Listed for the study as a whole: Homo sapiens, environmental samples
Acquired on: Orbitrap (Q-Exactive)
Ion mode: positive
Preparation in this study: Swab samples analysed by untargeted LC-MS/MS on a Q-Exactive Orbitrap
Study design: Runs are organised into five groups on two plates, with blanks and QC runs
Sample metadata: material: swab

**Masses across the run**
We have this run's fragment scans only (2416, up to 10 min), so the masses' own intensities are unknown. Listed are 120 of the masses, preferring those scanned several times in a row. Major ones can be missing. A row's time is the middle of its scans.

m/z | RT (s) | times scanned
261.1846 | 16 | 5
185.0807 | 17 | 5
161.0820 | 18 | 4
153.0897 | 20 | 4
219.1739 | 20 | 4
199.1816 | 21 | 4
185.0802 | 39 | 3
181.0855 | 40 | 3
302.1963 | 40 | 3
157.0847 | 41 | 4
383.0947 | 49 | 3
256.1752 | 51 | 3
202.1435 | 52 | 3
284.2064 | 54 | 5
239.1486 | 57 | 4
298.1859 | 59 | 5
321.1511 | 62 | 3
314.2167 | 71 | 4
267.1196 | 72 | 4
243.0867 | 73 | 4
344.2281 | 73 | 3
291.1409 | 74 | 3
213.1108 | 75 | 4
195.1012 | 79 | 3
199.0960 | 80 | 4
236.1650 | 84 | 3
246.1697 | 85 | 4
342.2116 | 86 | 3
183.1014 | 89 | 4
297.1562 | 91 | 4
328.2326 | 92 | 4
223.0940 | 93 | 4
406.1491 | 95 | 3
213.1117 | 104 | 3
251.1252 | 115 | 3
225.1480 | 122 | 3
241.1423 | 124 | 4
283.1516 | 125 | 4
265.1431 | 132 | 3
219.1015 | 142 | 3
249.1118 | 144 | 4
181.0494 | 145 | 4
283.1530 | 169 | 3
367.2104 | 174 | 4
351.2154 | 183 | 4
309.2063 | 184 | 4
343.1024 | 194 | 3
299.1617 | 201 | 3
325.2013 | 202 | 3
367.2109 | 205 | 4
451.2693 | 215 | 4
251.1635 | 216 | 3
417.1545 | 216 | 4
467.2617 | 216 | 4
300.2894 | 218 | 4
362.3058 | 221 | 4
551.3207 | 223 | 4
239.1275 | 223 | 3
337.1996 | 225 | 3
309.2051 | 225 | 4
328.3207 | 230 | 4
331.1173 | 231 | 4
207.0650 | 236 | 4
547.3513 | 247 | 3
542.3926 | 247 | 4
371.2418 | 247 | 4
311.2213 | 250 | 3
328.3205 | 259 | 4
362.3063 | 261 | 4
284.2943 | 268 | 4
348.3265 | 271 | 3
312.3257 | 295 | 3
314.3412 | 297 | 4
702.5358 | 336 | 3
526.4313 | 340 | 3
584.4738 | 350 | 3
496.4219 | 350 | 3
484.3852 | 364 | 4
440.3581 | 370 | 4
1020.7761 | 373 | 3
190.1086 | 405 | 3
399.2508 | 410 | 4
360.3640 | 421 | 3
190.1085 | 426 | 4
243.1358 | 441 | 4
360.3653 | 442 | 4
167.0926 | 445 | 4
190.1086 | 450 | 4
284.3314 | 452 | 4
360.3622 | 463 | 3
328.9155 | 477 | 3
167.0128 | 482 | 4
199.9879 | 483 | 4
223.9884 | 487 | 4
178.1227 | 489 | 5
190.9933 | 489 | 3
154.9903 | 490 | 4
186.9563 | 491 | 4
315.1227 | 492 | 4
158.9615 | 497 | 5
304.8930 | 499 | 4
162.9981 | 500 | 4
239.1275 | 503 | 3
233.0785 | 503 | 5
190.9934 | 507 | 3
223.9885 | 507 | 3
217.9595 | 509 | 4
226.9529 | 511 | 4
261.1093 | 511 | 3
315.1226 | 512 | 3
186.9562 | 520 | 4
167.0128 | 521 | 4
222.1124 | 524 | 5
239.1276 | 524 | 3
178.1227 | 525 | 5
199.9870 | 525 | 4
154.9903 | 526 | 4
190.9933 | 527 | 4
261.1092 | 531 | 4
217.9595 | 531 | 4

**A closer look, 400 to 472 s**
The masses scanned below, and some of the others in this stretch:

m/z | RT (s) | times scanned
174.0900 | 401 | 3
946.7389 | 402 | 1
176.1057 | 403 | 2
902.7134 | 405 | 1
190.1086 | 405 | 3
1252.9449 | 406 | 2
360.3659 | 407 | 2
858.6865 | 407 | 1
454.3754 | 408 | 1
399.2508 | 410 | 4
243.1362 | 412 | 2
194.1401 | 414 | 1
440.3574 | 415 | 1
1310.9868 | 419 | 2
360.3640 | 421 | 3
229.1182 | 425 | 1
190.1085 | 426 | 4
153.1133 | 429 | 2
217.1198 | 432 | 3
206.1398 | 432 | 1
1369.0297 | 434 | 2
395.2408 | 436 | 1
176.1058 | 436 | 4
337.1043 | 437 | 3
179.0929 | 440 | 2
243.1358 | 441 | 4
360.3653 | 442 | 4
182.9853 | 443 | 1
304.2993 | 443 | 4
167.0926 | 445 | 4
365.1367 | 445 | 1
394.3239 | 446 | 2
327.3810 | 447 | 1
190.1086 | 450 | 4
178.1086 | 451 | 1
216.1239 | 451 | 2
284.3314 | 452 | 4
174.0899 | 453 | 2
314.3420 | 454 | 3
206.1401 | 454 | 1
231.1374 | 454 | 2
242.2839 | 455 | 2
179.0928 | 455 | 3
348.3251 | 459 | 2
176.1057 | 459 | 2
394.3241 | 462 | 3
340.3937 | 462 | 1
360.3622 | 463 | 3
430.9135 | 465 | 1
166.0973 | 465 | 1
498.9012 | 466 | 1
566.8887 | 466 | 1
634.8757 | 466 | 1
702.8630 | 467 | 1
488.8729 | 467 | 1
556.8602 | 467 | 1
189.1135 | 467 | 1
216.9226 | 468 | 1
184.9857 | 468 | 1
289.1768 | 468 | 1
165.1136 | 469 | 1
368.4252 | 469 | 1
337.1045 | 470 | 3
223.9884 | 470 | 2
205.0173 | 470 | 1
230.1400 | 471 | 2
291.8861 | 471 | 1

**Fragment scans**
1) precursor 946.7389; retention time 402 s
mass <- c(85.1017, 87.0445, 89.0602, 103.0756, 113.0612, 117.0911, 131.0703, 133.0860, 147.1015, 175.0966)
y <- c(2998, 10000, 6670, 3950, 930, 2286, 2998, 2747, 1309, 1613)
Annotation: Low-mass fragments fit 103.0756 C5H11O2+, 89.0602 C4H9O2+, 87.0445 C4H7O2+, 85.1017 C6H13+. Possible markers: 89.0602 (polyethylene glycol unit).

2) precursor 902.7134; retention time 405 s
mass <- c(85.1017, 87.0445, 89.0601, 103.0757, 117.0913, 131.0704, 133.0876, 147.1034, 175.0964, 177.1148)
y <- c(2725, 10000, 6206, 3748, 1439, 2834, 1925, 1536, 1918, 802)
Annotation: Low-mass fragments fit 117.0913 C6H13O2+, 103.0757 C5H11O2+, 89.0601 C4H9O2+, 87.0445 C4H7O2+, 85.1017 C6H13+. Possible markers: 89.0601 (polyethylene glycol unit).

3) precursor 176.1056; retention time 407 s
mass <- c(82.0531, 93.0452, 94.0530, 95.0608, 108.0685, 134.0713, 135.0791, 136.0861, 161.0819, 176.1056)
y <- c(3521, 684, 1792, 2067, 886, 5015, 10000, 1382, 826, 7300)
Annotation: Ion formula probably C11H14NO+. A better scan would help confirm this.

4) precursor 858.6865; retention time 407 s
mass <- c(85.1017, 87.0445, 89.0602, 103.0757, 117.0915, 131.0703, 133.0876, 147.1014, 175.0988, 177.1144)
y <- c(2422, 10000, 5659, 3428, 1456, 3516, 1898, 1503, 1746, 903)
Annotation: Low-mass fragments fit 117.0915 C6H13O2+, 103.0757 C5H11O2+, 89.0602 C4H9O2+, 87.0445 C4H7O2+, 85.1017 C6H13+. Possible markers: 89.0602 (polyethylene glycol unit).

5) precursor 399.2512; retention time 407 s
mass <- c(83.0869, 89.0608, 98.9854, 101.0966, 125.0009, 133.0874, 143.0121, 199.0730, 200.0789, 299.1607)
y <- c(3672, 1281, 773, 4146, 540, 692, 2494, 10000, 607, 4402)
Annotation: [M+H]+ of C18H39O7P, probably Tri(butoxyethyl)phosphate, CCCCOCCOP(=O)(OCCOCCCC)OCCOCCCC. Confidence 0.85. Likely class: Organic phosphoric acids and derivatives. A better scan would help confirm this.
Annotated peaks: 101.0966: C6H13O+ (*CCOCCCC); 199.0730: C6H16O5P+; 299.1607: C12H28O6P+ (*OP(=O)(OCCOCCCC)OCCOCCCC)
Possible structures for C18H39O7P [M+H]+ (probability): Tri(butoxyethyl)phosphate, CCCCOCCOP(=O)(OCCOCCCC)OCCOCCCC 85%; not listed 15%

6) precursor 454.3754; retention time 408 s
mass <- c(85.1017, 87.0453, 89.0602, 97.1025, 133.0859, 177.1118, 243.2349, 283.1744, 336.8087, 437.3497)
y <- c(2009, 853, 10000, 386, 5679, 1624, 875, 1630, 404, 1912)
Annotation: [M+NH4]+ of C23H48O7; a weak lead is CCCCCCCCCCCOCCOCCOCCOCCOCCOCCO or something close to it. Confidence 0.66. Likely class: Organooxygen compounds.
Annotated peaks: 85.1017: C6H13+; 89.0602: C4H9O2+; 177.1118: C8H17O4+; 283.1744: C12H27O7+; 437.3497: C23H49O7+ loss of NH3

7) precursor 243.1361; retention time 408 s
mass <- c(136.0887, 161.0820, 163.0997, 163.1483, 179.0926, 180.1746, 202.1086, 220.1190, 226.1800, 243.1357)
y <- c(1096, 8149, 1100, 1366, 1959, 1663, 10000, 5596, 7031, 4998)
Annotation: Ion formula probably C12H15N6+. Another ion of the same compound would help confirm this.

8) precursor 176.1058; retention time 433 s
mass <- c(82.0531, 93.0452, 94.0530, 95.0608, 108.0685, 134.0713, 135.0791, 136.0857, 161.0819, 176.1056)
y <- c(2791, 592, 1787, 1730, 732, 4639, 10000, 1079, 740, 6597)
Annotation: Ion formula probably C11H14NO+. A better scan would help confirm this.

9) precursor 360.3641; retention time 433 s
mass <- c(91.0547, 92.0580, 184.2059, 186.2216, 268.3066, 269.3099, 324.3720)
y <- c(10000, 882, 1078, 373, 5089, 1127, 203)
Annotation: Ion formula C25H46N+; adduct and structure open. Confidence 0.93. Likely class: Benzene and substituted derivatives. A better scan would help confirm this.
Annotated peaks: 91.0547: C7H7+; 184.2059: C12H26N+

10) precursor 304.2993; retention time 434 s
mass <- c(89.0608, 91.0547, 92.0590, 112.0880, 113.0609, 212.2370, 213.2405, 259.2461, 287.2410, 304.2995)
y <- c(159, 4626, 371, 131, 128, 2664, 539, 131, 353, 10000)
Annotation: Ion C21H38N+, likely [M]+ of C21H38N; structure open. Confidence 0.84. Likely class: Benzene and substituted derivatives. A better scan would help confirm this.
Annotated peaks: 91.0547: C7H7+; 212.2370: C14H30N+ loss of C7H8; 304.2995: precursor

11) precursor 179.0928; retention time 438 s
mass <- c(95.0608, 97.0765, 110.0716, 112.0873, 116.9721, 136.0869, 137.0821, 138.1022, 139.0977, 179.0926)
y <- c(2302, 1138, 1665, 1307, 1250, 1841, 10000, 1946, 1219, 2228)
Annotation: Ion C8H11N4O+, likely [M+H]+ of C8H10N4O; structure open. Confidence 0.83.
Annotated peaks: 95.0608: C5H7N2+ loss of C3H4N2O; 97.0765: C5H9N2+ loss of C3H2N2O; 110.0716: C5H8N3+ loss of C3H3NO; 112.0873: C5H10N3+ loss of C3HNO; 136.0869: C7H10N3+ loss of HNCO; 137.0821: C6H9N4+ loss of C2H2O; 179.0926: precursor

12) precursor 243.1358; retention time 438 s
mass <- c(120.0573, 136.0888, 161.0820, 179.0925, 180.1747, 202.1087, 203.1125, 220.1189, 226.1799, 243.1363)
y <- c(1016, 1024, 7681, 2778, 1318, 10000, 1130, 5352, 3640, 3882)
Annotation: Ion formula probably C12H15N6+. Another ion of the same compound would help confirm this. Confidence 0.90.
Annotated peaks: 161.0820: C8H9N4+ loss of C4H6N2; 202.1087: C10H12N5+ loss of C2H3N; 243.1363: precursor

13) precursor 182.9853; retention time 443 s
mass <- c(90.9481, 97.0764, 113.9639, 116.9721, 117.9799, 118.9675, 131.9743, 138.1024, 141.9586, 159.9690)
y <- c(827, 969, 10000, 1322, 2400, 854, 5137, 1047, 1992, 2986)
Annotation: Reads as inorganic or metal-containing ion. Confidence 0.80.

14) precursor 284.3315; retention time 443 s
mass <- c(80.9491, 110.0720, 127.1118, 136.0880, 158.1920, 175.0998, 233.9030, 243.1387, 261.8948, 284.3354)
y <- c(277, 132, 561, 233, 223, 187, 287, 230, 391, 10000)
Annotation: Unknown.

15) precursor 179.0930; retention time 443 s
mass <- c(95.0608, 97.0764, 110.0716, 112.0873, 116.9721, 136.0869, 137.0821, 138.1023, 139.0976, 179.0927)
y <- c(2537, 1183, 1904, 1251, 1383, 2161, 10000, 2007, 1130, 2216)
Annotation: Ion C8H11N4O+, likely [M+H]+ of C8H10N4O; structure open. Confidence 0.83.
Annotated peaks: 95.0608: C5H7N2+ loss of C3H4N2O; 97.0764: C5H9N2+ loss of C3H2N2O; 110.0716: C5H8N3+ loss of C3H3NO; 112.0873: C5H10N3+ loss of C3HNO; 136.0869: C7H10N3+ loss of HNCO; 137.0821: C6H9N4+ loss of C2H2O; 179.0927: precursor

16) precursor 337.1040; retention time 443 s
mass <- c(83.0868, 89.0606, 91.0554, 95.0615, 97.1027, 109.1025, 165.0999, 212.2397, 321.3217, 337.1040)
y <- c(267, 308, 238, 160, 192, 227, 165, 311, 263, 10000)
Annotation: Ion formula probably C18H18NaO5+. A better scan would help confirm this.

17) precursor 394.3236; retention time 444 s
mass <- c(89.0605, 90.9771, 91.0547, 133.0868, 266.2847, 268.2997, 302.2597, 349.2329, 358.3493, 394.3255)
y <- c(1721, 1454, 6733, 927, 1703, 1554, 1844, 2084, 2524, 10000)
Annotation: Low-mass fragments fit 91.0547 C7H7+, 89.0605 C4H9O2+. Possible markers: 91.0547 (benzyl or tropylium), 89.0605 (polyethylene glycol unit).

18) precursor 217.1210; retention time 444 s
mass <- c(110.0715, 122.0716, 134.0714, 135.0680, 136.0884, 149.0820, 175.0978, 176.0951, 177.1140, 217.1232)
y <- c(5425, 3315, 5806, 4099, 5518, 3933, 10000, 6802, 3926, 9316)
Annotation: No annotation.

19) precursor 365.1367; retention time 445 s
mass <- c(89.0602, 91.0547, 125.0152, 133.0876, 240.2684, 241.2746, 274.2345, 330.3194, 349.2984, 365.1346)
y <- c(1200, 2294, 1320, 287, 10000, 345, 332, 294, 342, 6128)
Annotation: Ion formula probably C20H22NaO5+. A better scan would help confirm this. Some main peaks are unassigned, so the spectrum may be mixed.

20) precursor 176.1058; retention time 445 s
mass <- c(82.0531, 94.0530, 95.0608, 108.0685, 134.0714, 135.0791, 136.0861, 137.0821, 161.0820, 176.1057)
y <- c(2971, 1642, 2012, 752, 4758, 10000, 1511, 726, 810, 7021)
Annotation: Ion formula probably C11H14NO+. A better scan would help confirm this.

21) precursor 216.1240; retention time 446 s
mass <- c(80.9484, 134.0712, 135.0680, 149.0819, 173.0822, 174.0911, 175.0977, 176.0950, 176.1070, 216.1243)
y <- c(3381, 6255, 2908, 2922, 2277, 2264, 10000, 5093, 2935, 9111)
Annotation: Ion formula C11H14N5+; adduct and structure open. A better scan would help confirm this. Confidence 0.98.
Annotated peaks: 134.0712: C7H8N3+ loss of C4H6N2; 149.0819: C7H9N4+ loss of C4H5N; 173.0822: C9H9N4+ loss of C2H5N; 174.0911: C9H10N4+•; 175.0977: C9H11N4+ loss of C2H3N; 216.1243: precursor

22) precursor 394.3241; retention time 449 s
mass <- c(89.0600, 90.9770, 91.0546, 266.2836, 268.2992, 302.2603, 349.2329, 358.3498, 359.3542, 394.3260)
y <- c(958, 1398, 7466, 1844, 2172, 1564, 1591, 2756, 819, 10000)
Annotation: Low-mass fragments fit 91.0546 C7H7+, 89.0600 C4H9O2+. Possible markers: 91.0546 (benzyl or tropylium).

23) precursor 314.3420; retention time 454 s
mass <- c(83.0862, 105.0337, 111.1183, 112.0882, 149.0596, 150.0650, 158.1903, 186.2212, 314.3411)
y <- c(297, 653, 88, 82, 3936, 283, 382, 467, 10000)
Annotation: Low-mass fragments fit 158.1903 C10H24N+, 83.0862 C6H11+.

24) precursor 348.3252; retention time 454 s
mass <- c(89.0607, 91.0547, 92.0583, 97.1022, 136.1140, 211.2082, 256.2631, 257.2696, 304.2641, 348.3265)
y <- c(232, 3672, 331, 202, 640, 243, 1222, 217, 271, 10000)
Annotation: Ion C23H42NO+, likely [M]+ of C23H42NO; structure open. Confidence 0.86. Likely class: Benzene and substituted derivatives.
Annotated peaks: 91.0547: C7H7+; 97.1022: C7H13+; 256.2631: C16H34NO+ loss of C7H8; 304.2641: C20H34NO+ loss of C3H8; 348.3265: precursor
Possible structures for C23H42NO [M]+ (probability): CCCCCCCCCCCCC(O)C[N+](C)(C)Cc1ccccc1 (in silico) 16%; not listed 84%

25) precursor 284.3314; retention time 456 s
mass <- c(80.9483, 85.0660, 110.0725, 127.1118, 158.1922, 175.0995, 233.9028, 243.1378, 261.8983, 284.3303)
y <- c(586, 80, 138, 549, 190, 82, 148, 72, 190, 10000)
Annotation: Ion formula probably C19H42N+.

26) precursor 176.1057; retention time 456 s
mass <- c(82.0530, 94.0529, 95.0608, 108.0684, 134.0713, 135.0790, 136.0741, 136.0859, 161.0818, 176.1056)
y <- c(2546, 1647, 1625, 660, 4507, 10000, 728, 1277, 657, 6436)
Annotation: Ion formula probably C11H14NO+. A better scan would help confirm this.

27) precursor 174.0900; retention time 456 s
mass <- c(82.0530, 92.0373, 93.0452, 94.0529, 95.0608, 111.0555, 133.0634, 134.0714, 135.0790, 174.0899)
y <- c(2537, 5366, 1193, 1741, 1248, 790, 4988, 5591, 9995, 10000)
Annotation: Low-mass fragments fit 95.0608 C5H7N2+.

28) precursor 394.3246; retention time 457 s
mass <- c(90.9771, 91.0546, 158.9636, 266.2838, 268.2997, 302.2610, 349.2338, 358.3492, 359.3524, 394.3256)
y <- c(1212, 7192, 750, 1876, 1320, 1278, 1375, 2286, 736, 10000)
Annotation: Mass differences fit HCl to 358.3492. Low-mass fragments fit 91.0546 C7H7+. Possible markers: 91.0546 (benzyl or tropylium).

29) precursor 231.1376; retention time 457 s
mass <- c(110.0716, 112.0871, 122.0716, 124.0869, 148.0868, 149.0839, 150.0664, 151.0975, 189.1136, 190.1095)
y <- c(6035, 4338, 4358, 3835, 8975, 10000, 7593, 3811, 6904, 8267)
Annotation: Low-mass fragments fit 124.0869 C6H10N3+.

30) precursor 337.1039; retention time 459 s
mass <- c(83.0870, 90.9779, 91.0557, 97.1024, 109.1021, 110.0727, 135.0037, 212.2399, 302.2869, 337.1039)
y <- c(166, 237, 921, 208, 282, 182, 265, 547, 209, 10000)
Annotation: Ion formula probably C18H18NaO5+.

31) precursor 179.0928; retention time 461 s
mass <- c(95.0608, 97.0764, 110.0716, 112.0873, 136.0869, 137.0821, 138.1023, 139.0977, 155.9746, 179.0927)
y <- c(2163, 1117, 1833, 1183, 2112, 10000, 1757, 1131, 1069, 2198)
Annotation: Ion C8H11N4O+, likely [M+H]+ of C8H10N4O; structure open. Confidence 0.83.
Annotated peaks: 95.0608: C5H7N2+ loss of C3H4N2O; 97.0764: C5H9N2+ loss of C3H2N2O; 110.0716: C5H8N3+ loss of C3H3NO; 112.0873: C5H10N3+ loss of C3HNO; 136.0869: C7H10N3+ loss of HNCO; 137.0821: C6H9N4+ loss of C2H2O; 179.0927: precursor

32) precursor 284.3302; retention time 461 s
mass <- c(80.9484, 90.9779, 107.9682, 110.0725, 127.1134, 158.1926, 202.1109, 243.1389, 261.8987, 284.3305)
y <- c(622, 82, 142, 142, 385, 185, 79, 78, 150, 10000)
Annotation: Ion formula probably C19H42N+.

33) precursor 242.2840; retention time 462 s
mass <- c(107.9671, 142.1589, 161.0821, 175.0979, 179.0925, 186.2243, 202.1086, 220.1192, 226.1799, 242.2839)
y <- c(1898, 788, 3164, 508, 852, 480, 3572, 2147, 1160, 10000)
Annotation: Ion formula probably C16H36N+. Some main peaks are unassigned, so the spectrum may be mixed.

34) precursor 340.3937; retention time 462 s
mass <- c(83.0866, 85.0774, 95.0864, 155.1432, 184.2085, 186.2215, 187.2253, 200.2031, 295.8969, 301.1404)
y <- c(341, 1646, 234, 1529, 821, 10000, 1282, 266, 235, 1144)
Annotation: Ranked ion formulas (unconfirmed): C23H50N+, score 0.34.

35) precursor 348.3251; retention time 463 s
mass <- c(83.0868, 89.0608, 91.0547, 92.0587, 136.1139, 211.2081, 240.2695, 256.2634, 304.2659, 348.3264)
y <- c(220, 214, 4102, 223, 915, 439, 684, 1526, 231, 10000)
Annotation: Ion formula probably C23H42NO+. The call may need more than this one scan. Confidence 0.55.
Annotated peaks: 91.0547: C7H7+; 240.2695: C16H34N+; 256.2634: C16H34NO+ loss of C7H8; 348.3264: precursor

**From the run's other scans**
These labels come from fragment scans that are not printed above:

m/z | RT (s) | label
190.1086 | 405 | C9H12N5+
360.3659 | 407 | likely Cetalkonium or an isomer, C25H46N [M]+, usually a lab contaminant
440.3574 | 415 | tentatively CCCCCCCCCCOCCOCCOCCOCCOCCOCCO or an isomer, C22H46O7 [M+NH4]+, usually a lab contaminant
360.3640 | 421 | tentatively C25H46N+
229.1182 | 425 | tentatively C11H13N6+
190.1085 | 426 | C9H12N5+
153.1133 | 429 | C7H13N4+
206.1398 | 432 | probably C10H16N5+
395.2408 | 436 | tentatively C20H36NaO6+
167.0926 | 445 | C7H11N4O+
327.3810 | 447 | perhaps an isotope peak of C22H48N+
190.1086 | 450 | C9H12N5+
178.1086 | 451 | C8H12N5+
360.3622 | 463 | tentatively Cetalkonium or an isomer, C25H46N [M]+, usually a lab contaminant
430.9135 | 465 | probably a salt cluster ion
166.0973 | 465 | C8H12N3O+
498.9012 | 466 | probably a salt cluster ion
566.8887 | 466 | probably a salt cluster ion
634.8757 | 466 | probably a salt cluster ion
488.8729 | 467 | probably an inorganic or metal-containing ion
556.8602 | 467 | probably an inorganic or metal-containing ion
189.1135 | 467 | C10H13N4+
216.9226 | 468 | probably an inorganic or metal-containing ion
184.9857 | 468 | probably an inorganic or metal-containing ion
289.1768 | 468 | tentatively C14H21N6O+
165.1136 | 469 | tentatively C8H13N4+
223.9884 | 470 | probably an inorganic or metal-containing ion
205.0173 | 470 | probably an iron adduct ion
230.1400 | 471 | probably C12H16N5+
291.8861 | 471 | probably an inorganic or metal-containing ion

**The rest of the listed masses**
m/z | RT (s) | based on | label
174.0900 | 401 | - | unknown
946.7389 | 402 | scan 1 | unknown
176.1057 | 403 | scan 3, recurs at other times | tentatively C11H14NO+ (perhaps background, or a peak's tail)
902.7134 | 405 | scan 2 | unknown
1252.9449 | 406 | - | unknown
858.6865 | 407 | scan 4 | unknown
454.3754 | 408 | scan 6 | tentatively CCCCCCCCCCCOCCOCCOCCOCCOCCOCCO or an isomer, C23H48O7 [M+NH4]+, usually a lab contaminant
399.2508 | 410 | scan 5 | likely Tri(butoxyethyl)phosphate, C18H39O7P [M+H]+, usually a lab contaminant
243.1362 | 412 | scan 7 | tentatively C12H15N6+
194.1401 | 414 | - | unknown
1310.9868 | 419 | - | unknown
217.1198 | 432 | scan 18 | unknown
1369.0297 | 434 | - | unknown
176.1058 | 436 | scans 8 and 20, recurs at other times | tentatively C11H14NO+ (perhaps background, or a peak's tail)
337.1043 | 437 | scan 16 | tentatively C18H18NaO5+
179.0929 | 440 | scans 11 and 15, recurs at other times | probably C8H10N4O [M+H]+ (perhaps background, or a peak's tail)
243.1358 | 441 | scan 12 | tentatively C12H15N6+
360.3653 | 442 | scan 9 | probably C25H46N+
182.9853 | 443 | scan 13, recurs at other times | probably an inorganic or metal-containing ion (perhaps background, or a peak's tail)
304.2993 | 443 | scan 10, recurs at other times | probably C21H38N [M]+ (perhaps background, or a peak's tail)
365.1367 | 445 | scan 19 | tentatively C20H22NaO5+ (the spectrum may be mixed)
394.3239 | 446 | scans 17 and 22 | unknown
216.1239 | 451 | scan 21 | probably C11H14N5+
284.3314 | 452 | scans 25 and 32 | tentatively C19H42N+
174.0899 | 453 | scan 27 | unknown
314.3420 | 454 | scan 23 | unknown
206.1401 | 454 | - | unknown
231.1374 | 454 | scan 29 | unknown
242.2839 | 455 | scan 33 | tentatively C16H36N+ (the spectrum may be mixed)
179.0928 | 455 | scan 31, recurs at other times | probably C8H10N4O [M+H]+ (perhaps background, or a peak's tail)
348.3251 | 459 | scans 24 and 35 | probably C23H42NO [M]+
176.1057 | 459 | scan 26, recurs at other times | tentatively C11H14NO+ (perhaps background, or a peak's tail)
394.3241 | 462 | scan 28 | unknown
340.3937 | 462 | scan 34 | unknown
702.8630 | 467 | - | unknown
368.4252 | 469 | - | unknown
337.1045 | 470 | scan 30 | tentatively C18H18NaO5+